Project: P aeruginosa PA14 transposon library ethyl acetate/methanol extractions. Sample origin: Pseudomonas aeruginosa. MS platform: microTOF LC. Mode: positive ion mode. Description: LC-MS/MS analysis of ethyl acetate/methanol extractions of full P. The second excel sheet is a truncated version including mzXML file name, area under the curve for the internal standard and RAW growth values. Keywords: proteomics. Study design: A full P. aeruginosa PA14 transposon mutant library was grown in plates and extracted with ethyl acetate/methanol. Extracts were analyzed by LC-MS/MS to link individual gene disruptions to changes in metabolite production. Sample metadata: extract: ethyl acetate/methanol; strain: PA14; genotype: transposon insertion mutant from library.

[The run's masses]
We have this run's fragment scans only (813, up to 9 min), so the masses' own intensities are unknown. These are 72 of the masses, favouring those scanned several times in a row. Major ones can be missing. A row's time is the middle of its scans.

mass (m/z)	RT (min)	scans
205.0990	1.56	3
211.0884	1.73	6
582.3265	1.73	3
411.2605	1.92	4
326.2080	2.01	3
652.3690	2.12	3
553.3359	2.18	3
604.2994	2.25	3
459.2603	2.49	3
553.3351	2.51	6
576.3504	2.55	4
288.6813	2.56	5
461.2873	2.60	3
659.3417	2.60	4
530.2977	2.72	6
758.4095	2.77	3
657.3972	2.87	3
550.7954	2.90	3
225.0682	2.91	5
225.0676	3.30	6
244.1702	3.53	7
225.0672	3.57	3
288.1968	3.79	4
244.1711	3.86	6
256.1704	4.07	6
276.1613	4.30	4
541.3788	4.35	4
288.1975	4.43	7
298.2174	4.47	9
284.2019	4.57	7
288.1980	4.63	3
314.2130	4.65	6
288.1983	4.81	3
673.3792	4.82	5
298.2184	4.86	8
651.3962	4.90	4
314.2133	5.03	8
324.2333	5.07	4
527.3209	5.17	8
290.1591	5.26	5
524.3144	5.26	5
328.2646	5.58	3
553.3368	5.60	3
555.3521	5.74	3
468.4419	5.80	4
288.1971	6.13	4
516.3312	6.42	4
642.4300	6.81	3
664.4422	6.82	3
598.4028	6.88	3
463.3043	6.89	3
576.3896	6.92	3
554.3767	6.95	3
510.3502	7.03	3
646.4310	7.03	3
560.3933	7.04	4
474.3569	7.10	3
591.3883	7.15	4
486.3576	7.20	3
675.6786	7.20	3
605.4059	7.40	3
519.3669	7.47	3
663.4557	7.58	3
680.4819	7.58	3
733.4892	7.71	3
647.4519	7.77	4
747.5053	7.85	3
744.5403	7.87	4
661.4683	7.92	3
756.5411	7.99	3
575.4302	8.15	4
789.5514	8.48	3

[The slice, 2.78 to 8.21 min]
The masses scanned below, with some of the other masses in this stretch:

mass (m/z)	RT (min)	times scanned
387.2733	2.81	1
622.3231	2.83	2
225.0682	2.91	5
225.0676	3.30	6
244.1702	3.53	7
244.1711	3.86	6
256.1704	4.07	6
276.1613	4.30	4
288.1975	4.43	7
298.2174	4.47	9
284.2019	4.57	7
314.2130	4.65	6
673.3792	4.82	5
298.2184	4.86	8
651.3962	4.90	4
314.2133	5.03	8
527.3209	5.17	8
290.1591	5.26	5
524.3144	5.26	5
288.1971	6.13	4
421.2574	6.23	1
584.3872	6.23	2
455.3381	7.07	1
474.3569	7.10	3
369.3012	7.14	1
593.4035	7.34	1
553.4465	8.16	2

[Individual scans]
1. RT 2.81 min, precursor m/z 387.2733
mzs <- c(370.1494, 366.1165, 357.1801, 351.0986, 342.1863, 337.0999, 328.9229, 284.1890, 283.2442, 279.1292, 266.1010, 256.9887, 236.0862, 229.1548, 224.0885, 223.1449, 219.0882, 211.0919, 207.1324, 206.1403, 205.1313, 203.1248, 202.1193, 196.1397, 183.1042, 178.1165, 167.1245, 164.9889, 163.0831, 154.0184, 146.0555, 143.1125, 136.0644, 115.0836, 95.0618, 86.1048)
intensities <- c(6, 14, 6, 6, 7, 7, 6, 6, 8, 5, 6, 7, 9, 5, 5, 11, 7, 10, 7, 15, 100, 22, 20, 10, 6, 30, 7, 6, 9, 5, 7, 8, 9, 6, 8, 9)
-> Tentative composition C20H36N4NaO2+. This scan alone may not settle the call. Confidence 0.72.
Annotated peaks: 95.0618: C5H7N2+; 163.0831: C7H12N2NaO+; 196.1397: C8H19N3NaO+; 202.1193: C11H17NNaO+; 203.1248: C9H16N4Na+; 229.1548: C14H22NaO+; 283.2442: C13H32N4NaO+

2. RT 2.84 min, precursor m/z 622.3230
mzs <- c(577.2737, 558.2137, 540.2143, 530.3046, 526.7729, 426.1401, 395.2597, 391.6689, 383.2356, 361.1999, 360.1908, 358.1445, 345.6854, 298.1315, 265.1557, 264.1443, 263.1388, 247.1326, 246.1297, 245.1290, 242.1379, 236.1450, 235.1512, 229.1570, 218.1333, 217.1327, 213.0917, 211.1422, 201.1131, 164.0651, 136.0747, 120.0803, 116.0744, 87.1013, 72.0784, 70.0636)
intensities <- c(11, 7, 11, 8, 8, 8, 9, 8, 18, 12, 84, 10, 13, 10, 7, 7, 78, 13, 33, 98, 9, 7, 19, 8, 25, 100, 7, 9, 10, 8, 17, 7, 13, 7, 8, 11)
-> Ion C33H44N5O7+, likely [M+H]+ of C33H43N5O7; structure open. Confidence 0.75.
Annotated peaks: 70.0636: C4H8N+; 120.0803: C8H10N+; 136.0747: C8H10NO+; 164.0651: C4H10N3O4+; 213.0917: C14H13O2+; 217.1327: C13H17N2O+; 235.1512: C11H23O5+; 236.1450: C17H18N+; 245.1290: C14H17N2O2+; 263.1388: C14H19N2O3+; 358.1445: C23H20NO3+; 395.2597: C26H35O3+; 426.1401: C20H20N5O6+; 530.3046: C32H40N3O4+ (CH4N2O3 lost)
Ranked candidates for C33H43N5O7 [M+H]+: CC(C)C(NC(=O)C(N)Cc1ccc(O)cc1)C(=O)N1CCCC1C(=O)NC(Cc1ccccc1)C(=O)N1CCCC1C(=O)O: 41%; CC(C)C(N)C(=O)NC(Cc1ccc(O)cc1)C(=O)N1CCCC1C(=O)NC(Cc1ccccc1)C(=O)N1CCCC1C(=O)O (in silico): 8%; something else: 51%

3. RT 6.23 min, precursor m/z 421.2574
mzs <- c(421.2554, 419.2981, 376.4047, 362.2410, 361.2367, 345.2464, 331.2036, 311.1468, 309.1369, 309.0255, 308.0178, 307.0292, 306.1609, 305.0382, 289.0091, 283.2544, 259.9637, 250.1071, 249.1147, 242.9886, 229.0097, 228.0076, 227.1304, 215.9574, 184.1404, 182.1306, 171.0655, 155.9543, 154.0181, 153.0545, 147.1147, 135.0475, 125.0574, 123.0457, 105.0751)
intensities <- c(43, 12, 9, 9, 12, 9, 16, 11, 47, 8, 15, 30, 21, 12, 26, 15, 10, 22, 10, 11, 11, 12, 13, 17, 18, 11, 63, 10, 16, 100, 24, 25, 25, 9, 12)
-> Tentative composition C22H38NaO6+. This scan alone may not settle the call.

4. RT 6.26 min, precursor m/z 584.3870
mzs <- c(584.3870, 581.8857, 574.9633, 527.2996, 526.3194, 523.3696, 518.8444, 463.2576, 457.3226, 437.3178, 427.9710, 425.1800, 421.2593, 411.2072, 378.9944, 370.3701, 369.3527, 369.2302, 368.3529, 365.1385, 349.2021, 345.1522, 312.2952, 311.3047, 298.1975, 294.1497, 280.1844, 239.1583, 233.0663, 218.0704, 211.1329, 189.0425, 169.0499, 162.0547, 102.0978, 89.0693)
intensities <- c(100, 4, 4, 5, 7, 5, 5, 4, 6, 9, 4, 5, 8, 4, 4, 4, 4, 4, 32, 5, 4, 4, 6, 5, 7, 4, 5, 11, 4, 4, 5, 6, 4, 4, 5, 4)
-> Tentative composition C30H56NaO9+. What was isolated is the M+1 isotope of that ion.

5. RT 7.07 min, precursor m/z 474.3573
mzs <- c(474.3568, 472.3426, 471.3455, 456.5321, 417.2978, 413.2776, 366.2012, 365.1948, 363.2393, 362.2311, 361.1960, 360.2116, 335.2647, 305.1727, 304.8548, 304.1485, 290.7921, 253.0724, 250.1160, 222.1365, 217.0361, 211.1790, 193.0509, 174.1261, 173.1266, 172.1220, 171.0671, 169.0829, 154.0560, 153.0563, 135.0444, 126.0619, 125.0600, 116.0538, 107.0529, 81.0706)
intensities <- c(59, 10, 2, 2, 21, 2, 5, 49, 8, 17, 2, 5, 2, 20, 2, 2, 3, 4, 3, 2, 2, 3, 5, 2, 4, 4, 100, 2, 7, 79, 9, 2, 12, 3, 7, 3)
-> Tentative composition C29H48NO4+. This scan alone may not settle the call. Confidence 0.66.
Annotated peaks: 125.0600: C7H9O2+; 135.0444: C8H7O2+; 153.0563: C8H9O3+; 193.0509: C10H9O4+; 305.1727: C18H25O4+; 362.2311: C21H32NO4+; 417.2978: C26H41O4+ (C3H7N lost); 474.3568: C29H48NO4+ (precursor)

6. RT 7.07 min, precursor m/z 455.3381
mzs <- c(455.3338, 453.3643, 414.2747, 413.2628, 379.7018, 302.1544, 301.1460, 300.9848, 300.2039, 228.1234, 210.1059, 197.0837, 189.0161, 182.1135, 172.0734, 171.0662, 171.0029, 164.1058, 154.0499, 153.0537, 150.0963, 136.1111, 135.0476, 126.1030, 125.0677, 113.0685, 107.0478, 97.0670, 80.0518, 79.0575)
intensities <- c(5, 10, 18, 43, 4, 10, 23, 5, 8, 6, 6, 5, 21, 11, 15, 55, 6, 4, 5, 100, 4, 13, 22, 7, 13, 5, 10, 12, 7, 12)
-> Tentative composition C26H47O6+. Another ion of the same compound would help confirm this. Some main peaks are unassigned, so the spectrum may be mixed.

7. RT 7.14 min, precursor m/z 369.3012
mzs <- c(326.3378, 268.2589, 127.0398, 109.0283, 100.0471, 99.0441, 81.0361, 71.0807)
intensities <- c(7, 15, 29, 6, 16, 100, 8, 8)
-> Tentative composition C22H41O4+. Confidence 0.86. Class: Fatty Acyls.
Annotated peaks: 99.0441: C5H7O2+; 109.0283: C6H5O2+; 127.0398: C6H7O3+

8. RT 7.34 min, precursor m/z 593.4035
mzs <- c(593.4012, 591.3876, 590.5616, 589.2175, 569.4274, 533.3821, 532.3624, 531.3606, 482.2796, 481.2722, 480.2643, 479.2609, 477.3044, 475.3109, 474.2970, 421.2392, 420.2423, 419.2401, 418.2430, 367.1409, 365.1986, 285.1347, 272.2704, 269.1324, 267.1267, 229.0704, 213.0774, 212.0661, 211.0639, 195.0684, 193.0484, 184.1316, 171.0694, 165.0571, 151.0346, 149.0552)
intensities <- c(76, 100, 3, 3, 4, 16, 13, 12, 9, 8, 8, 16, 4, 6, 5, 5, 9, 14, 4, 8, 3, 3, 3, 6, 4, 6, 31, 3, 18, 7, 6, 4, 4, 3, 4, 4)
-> Tentative composition C32H58NaO8+.

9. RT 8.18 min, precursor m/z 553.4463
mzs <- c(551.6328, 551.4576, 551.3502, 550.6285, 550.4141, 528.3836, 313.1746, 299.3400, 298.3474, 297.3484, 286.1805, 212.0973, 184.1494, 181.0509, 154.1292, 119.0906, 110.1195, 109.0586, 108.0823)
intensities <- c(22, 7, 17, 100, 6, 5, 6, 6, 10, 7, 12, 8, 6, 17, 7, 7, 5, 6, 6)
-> Tentative composition C33H61O6+. This scan alone may not settle the call. Some main peaks are unassigned, so the spectrum may be mixed.

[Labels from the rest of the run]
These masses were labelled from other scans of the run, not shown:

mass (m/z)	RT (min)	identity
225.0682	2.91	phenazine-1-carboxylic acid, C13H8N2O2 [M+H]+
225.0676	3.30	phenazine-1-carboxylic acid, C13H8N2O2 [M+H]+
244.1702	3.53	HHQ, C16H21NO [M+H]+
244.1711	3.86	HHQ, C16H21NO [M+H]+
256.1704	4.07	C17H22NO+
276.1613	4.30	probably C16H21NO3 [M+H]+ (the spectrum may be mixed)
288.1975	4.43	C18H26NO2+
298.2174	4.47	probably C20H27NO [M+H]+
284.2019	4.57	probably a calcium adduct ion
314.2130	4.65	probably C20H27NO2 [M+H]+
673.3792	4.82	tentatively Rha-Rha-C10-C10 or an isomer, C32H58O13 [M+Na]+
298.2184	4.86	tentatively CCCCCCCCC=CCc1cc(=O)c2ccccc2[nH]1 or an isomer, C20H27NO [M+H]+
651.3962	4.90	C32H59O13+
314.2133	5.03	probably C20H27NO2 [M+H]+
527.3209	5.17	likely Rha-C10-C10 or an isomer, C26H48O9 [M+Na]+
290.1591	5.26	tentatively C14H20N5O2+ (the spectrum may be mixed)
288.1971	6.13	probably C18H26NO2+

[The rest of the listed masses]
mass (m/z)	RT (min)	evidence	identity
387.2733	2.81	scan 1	tentatively C20H36N4NaO2+
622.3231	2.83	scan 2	probably C33H43N5O7 [M+H]+
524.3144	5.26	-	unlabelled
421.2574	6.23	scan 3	tentatively C22H38NaO6+
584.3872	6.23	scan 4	perhaps an isotope peak of C30H56NaO9+, in a PEG-type series, so probably a contaminant
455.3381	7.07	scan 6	tentatively C26H47O6+ (the spectrum may be mixed)
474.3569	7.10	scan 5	tentatively C29H48NO4+
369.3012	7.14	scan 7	tentatively C22H41O4+
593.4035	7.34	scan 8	tentatively C32H58NaO8+
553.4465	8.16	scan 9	tentatively C33H61O6+ (the spectrum may be mixed)